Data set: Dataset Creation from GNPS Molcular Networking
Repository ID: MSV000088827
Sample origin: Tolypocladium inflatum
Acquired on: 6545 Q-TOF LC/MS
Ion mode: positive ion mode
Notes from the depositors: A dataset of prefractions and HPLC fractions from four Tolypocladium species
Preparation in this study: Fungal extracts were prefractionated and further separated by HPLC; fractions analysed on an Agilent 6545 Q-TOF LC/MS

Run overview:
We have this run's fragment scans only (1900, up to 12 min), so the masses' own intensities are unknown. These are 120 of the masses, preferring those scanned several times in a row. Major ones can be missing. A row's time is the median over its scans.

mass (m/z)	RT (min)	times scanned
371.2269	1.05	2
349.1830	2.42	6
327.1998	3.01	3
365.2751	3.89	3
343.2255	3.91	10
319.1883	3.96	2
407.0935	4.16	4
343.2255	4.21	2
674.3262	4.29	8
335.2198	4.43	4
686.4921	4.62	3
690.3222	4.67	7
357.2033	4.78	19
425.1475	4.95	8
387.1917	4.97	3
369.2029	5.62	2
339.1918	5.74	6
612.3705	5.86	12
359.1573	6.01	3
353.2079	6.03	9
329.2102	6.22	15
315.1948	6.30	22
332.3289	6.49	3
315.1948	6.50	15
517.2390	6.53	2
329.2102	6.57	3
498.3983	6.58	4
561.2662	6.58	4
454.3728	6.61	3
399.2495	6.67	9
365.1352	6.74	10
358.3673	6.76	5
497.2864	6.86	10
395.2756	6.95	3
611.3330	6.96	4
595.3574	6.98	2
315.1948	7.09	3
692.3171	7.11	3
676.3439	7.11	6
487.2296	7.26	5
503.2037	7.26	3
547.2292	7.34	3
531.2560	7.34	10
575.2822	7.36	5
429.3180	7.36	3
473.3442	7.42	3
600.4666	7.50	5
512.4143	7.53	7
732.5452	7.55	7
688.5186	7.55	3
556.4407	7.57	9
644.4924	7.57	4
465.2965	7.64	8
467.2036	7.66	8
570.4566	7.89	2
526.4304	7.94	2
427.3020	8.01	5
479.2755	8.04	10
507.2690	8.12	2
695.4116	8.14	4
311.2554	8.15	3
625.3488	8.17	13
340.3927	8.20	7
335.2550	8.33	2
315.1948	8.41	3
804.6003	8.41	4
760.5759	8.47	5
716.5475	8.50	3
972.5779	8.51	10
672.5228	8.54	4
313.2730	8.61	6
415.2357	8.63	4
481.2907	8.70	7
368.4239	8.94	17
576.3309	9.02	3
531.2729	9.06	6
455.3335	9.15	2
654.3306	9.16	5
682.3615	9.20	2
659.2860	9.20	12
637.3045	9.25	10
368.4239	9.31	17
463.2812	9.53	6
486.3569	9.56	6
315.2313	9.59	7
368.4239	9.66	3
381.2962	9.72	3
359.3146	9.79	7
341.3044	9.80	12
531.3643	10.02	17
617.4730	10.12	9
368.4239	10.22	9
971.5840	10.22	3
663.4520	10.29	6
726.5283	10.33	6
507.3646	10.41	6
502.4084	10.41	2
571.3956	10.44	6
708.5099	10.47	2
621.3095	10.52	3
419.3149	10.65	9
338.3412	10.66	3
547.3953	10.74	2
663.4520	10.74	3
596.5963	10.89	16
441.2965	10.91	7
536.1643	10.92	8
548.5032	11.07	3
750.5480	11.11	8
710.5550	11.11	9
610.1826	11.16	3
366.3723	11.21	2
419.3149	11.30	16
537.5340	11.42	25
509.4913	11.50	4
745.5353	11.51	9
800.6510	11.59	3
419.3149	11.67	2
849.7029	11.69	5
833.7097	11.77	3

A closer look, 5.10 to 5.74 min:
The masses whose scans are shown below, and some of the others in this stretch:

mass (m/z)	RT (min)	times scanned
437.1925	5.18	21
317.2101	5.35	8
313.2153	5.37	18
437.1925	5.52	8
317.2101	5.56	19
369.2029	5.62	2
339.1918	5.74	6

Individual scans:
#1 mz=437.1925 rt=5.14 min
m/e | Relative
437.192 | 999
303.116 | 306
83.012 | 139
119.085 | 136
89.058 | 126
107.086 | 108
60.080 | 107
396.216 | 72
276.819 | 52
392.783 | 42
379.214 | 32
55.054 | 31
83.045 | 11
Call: Best ion formula, uncertain: C24H30NaO6+. This scan alone may not settle the call. (p = 0.76).
Peak assignments: 55.054 C4H7+; 83.012 C4H3O2+; 107.086 C8H11+; 119.085 C9H11+; 437.192 precursor
Chance of each structure for C24H30O6 [M+Na]+: 0.11 Dimethyldibenzylidene sorbitol, Cc1ccc(C2OC3COC(c4ccc(C)c(C)c4)OC3C(C(O)CO)O2)cc1C; 0.05 CCc1ccc(C2OC3COC(c4ccc(CC)cc4)OC3C(C(O)CO)O2)cc1; 0.84 something else

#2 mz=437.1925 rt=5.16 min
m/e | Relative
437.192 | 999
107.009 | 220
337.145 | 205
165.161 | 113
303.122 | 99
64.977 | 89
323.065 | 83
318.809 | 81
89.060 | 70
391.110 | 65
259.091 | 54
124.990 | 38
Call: Best ion formula, uncertain: C24H30NaO6+. This scan alone may not settle the call.

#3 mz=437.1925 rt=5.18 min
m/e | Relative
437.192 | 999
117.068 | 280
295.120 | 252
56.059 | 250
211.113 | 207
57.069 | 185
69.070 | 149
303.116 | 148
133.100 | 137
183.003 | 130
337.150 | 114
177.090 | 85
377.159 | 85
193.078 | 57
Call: Best ion formula, uncertain: C24H30NaO6+. This scan alone may not settle the call.

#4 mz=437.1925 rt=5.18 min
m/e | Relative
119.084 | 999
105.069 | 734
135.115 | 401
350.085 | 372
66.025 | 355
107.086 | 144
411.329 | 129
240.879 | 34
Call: Best ion formula, uncertain: C24H30NaO6+. This scan alone may not settle the call. (p = 0.76).
Peak assignments: 105.069 C8H9+; 107.086 C8H11+; 119.084 C9H11+
Chance of each structure for C24H30O6 [M+Na]+: 0.11 Dimethyldibenzylidene sorbitol, Cc1ccc(C2OC3COC(c4ccc(C)c(C)c4)OC3C(C(O)CO)O2)cc1C; 0.05 CCc1ccc(C2OC3COC(c4ccc(CC)cc4)OC3C(C(O)CO)O2)cc1; 0.84 something else

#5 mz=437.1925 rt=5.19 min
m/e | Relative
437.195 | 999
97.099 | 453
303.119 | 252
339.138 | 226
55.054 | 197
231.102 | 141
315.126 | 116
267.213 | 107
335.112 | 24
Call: Best ion formula, uncertain: C24H30NaO6+. This scan alone may not settle the call.

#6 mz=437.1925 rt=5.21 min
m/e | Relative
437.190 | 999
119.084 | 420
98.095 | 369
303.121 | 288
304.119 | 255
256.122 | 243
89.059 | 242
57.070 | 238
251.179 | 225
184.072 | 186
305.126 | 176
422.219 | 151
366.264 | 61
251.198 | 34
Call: Fragments with one fitting formula: 98.095 C6H12N+, 89.059 C4H9O2+, 57.070 C4H9+. Formula: undetermined. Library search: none.

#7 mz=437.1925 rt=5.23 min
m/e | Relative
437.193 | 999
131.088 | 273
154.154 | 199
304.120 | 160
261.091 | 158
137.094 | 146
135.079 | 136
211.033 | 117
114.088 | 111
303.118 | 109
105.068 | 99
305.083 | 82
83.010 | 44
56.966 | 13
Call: Best ion formula, uncertain: C24H30NaO6+. This scan alone may not settle the call.

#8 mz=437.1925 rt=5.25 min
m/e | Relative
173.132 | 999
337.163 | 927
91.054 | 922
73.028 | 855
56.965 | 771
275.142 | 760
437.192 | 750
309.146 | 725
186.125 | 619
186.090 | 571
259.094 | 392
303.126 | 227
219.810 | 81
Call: Best ion formula, uncertain: C24H30NaO6+. This scan alone may not settle the call. (p = 0.75).
Peak assignments: 73.028 C3H5O2+; 91.054 C7H7+; 173.132 C13H17+; 259.094 C13H16NaO4+ (C11H14O2 lost); 309.146 C18H22NaO3+ (C6H8O3 lost); 437.192 precursor
Chance of each structure for C24H30O6 [M+Na]+: 0.10 Dimethyldibenzylidene sorbitol, Cc1ccc(C2OC3COC(c4ccc(C)c(C)c4)OC3C(C(O)CO)O2)cc1C; 0.05 CCc1ccc(C2OC3COC(c4ccc(CC)cc4)OC3C(C(O)CO)O2)cc1; 0.85 something else

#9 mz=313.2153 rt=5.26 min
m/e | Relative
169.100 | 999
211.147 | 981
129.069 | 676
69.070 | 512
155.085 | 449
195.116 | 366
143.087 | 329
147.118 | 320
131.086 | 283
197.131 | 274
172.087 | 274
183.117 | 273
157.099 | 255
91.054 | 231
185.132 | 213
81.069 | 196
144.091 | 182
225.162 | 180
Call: C21H29O2+; most likely C21H28O2 as [M+H]+. No structure assigned. (p = 0.72).
Peak assignments: 69.070 C5H9+; 81.069 C6H9+; 91.054 C7H7+; 129.069 C10H9+ (C11H20O2 lost); 131.086 C10H11+ (C11H18O2 lost); 155.085 C12H11+ (C9H18O2 lost); 169.100 C13H13+ (C8H16O2 lost); 183.117 C14H15+ (C7H14O2 lost); 185.132 C14H17+ (C7H12O2 lost); 195.116 C15H15+ (C6H14O2 lost); 197.131 C15H17+ (C6H12O2 lost); 211.147 C16H19+ (C5H10O2 lost)
Chance of each structure: 0.15 COC(=O)C12CCCC(C)(C)C1C=Cc1cc(C(C)C)ccc12 as [M+H]+; 0.09 COC(=O)C1(C)CCCC2(C)c3ccc(C(C)C)cc3C=CC12 as [M+H]+; 0.04 CC(C)(C)c1ccc2c(c1)C=CC1C(C)(C(=O)O)CCCC21C as [M+H]+; 0.04 CC(C)c1ccc2c(c1)CC1OC(=O)CC3(C)CCCC2(C)C13 as [M+H]+; 0.03 COC(=O)C1(C)CCCC2(C)c3ccc(C(C)C)cc3C(O)CC12 as [M+H-H2O]+; 0.65 something else

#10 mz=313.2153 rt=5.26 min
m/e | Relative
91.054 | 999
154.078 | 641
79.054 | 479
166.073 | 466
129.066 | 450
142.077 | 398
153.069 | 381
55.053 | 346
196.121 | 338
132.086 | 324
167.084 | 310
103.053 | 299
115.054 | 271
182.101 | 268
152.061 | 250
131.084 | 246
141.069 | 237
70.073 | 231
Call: Best ion formula, uncertain: C21H29O2+. (p = 0.84).
Peak assignments: 55.053 C4H7+; 79.054 C6H7+; 91.054 C7H7+; 103.053 C8H7+; 115.054 C9H7+ (C12H22O2 lost); 141.069 C11H9+ (C10H20O2 lost); 142.077 C11H10+•; 152.061 C12H8+•; 153.069 C12H9+ (C9H20O2 lost); 154.078 C12H10+•

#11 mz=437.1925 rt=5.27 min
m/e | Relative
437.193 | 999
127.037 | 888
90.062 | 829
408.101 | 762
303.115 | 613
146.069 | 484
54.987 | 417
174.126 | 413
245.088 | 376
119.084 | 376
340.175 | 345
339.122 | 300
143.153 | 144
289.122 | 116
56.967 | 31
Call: Best ion formula, uncertain: C24H30NaO6+. This scan alone may not settle the call.

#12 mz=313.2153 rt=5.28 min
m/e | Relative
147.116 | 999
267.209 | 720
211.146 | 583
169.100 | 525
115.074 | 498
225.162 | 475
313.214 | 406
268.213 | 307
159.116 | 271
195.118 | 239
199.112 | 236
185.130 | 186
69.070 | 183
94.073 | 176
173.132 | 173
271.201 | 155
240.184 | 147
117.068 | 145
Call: Mass differences fit CH2O2 to 267.209. Fragments with one fitting formula: 173.132 C13H17+, 159.116 C12H15+, 69.070 C5H9+. Formula: undetermined. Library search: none.

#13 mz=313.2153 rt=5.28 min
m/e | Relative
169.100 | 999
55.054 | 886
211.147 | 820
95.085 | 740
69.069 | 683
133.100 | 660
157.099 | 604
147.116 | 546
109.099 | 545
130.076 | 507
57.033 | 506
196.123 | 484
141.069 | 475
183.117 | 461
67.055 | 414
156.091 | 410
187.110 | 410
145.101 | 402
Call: Best ion formula, uncertain: C21H29O2+. (p = 0.66).
Peak assignments: 55.054 C4H7+; 57.033 C3H5O+; 69.069 C5H9+; 95.085 C7H11+; 141.069 C11H9+ (C10H20O2 lost); 145.101 C11H13+ (C10H16O2 lost); 147.116 C11H15+ (C10H14O2 lost); 169.100 C13H13+ (C8H16O2 lost); 183.117 C14H15+ (C7H14O2 lost); 196.123 C15H16+•; 211.147 C16H19+ (C5H10O2 lost)

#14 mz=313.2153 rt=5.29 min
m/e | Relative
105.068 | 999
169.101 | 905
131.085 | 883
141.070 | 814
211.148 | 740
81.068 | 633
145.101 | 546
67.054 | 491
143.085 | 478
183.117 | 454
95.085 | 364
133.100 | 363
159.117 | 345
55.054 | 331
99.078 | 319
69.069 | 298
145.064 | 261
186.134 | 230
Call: Ion formula C21H29O2+; adduct and structure open. (p = 1.00).
Peak assignments: 55.054 C4H7+; 67.054 C5H7+; 69.069 C5H9+; 95.085 C7H11+; 131.085 C10H11+ (C11H18O2 lost); 133.100 C10H13+ (C11H16O2 lost); 141.070 C11H9+ (C10H20O2 lost); 143.085 C11H11+ (C10H18O2 lost); 145.064 C10H9O+ (C11H20O lost); 145.101 C11H13+ (C10H16O2 lost); 159.117 C12H15+ (C9H14O2 lost); 169.101 C13H13+ (C8H16O2 lost); 183.117 C14H15+ (C7H14O2 lost); 211.148 C16H19+ (C5H10O2 lost)
Chance of each structure for C21H28O2 [M+H]+: 0.16 dydrogesterone, CC(=O)C1CCC2C3C=CC4=CC(=O)CCC4(C)C3CCC12C; 0.05 COC(=O)C1(C)CCCC2(C)c3ccc(C(C)C)cc3C=CC12; 0.79 something else

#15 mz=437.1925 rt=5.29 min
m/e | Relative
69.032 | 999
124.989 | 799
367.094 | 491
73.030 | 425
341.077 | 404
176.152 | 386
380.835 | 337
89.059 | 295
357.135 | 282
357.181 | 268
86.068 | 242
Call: Best ion formula, uncertain: C24H30NaO6+. This scan alone may not settle the call.

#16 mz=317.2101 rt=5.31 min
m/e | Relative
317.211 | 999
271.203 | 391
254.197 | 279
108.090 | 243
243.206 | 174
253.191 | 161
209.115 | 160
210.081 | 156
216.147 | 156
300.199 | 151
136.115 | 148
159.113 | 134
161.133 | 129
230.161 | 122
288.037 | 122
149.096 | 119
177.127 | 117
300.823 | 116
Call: Best ion formula, uncertain: C20H29O3+. Some main peaks are unassigned, so the spectrum may be mixed.

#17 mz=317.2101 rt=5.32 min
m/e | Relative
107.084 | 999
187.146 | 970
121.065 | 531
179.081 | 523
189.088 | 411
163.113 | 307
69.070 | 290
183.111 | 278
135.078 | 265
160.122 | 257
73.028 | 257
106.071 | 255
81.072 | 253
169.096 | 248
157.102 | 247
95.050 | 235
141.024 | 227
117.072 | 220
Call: Ion formula C20H29O3+; adduct and structure open. Some main peaks are unassigned, so the spectrum may be mixed.

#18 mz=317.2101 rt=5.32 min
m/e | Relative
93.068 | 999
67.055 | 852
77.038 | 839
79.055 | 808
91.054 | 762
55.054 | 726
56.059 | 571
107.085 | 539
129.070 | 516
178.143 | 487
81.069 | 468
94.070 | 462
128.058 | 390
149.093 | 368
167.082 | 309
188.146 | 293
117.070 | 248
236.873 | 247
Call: Ion formula C20H29O3+; adduct and structure open. (p = 0.98).
Peak assignments: 55.054 C4H7+; 67.055 C5H7+; 77.038 C6H5+; 79.055 C6H7+; 91.054 C7H7+; 107.085 C8H11+; 117.070 C9H9+; 129.070 C10H9+ (C10H20O3 lost)
Chance of each structure: 0.22 PGI2, CCCCCC(O)C=CC1C(O)CC2OC(=CCCCC(=O)O)CC21 as [M+H-2H2O]+; 0.04 Prostaglandin H2, CCCCCC(O)C=CC1C2CC(OO2)C1CC=CCCCC(=O)O as [M+H-2H2O]+; 0.03 15-deoxy-PGJ2, CCCCCC=CC=C1C(=O)C=CC1CC=CCCCC(=O)O as [M+H]+; 0.71 something else

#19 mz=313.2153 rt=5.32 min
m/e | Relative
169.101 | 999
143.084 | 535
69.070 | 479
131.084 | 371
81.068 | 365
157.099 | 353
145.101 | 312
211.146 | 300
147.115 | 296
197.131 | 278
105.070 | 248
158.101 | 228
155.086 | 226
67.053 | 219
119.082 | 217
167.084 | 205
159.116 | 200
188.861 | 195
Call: Fragments with one fitting formula: 169.101 C13H13+, 145.101 C11H13+, 105.070 C8H9+, 69.070 C5H9+. Formula: undetermined. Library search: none.

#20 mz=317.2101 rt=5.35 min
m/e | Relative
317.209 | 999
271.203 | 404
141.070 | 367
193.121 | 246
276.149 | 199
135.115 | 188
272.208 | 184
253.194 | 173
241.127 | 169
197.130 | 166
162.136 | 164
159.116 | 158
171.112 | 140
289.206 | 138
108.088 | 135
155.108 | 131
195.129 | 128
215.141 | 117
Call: Ion formula C20H29O3+; adduct and structure open.

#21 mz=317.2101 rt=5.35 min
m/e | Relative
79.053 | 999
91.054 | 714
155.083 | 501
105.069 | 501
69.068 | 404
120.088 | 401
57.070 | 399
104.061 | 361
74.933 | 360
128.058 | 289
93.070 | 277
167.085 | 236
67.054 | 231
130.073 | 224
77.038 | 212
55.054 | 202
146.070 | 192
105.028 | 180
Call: C20H29O3+; most likely C20H28O3 as [M+H]+. No structure assigned. (p = 0.84).
Peak assignments: 55.054 C4H7+; 57.070 C4H9+; 67.054 C5H7+; 77.038 C6H5+; 79.053 C6H7+; 91.054 C7H7+; 93.070 C7H9+; 105.069 C8H9+; 167.085 C13H11+
Chance of each structure: 0.16 PGI2, CCCCCC(O)C=CC1C(O)CC2OC(=CCCCC(=O)O)CC21 as [M+H-2H2O]+; 0.06 15-deoxy-PGJ2, CCCCCC=CC=C1C(=O)C=CC1CC=CCCCC(=O)O as [M+H]+; 0.04 Prostaglandin H2, CCCCCC(O)C=CC1C2CC(OO2)C1CC=CCCCC(=O)O as [M+H-2H2O]+; 0.03 PGD2 (LMFA03010004), CCCCCC(O)C=CC1C(=O)CC(O)C1CC=CCCCC(=O)O as [M+H-2H2O]+; 0.71 something else

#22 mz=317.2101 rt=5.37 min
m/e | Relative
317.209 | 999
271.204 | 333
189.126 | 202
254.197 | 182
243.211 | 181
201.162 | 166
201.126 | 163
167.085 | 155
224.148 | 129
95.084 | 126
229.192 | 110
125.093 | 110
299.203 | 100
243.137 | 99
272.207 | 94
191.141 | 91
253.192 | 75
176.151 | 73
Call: C20H29O3+; most likely C20H28O3 as [M+H]+. No structure assigned.

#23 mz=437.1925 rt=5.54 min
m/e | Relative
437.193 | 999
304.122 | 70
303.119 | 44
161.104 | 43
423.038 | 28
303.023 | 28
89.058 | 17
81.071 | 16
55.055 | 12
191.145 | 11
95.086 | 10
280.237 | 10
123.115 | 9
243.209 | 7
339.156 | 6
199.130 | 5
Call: Best ion formula, uncertain: C24H30NaO6+. This scan alone may not settle the call.

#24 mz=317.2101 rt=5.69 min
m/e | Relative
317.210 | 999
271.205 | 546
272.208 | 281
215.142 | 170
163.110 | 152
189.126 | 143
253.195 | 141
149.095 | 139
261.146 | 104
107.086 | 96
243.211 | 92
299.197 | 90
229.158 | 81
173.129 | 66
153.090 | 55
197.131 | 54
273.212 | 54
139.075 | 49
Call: Ion formula C20H29O3+; adduct and structure open. (p = 1.00).
Peak assignments: 107.086 C8H11+; 139.075 C8H11O2+ (C12H18O lost); 149.095 C10H13O+ (C10H16O2 lost); 153.090 C9H13O2+ (C11H16O lost); 215.142 C15H19O+ (C5H10O2 lost); 229.158 C16H21O+ (C4H8O2 lost); 243.211 C18H27+ (C2H2O3 lost); 253.195 C19H25+ (CH2O2 + H2O lost); 271.205 C19H27O+ (CH2O2 lost); 317.210 precursor
Chance of each structure: 0.18 CC(C)C1(O)C=C2C(=O)CC3C(C)(C(=O)O)CCCC3(C)C2CC1 as [M+H-H2O]+; 0.09 7-oxo-13-epi-pimara-8,15-dien-18-oic acid, C=CC1(C)CCC2=C(C1)C(=O)CC1C(C)(C(=O)O)CCCC21C as [M+H]+; 0.73 something else

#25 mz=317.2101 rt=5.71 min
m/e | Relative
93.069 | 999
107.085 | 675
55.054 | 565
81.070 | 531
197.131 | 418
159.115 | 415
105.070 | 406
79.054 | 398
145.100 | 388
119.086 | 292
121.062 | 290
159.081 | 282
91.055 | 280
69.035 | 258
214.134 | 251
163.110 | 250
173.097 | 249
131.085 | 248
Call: C20H29O3+; most likely C20H28O3 as [M+H]+. No structure assigned. (p = 0.75).
Peak assignments: 55.054 C4H7+; 79.054 C6H7+; 81.070 C6H9+; 91.055 C7H7+; 93.069 C7H9+; 105.070 C8H9+; 107.085 C8H11+; 119.086 C9H11+ (C11H18O3 lost); 131.085 C10H11+ (C10H18O3 lost); 145.100 C11H13+ (C9H16O3 lost); 159.081 C11H11O+ (C9H18O2 lost); 163.110 C11H15O+ (C9H14O2 lost); 214.134 C15H18O+•

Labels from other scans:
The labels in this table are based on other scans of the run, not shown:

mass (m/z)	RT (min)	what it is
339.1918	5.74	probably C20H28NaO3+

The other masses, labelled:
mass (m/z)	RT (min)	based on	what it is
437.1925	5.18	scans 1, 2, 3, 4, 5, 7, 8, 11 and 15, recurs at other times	tentatively C24H30NaO6+ (perhaps background, or a peak's tail)
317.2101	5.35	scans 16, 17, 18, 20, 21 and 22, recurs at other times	probably C20H28O3 [M+H]+ (perhaps background, or a peak's tail)
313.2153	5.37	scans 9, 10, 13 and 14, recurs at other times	probably C21H28O2 [M+H]+ (perhaps background, or a peak's tail)
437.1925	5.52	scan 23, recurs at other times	tentatively C24H30NaO6+ (perhaps background, or a peak's tail)
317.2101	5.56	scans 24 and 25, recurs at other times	probably C20H28O3 [M+H]+ (perhaps background, or a peak's tail)
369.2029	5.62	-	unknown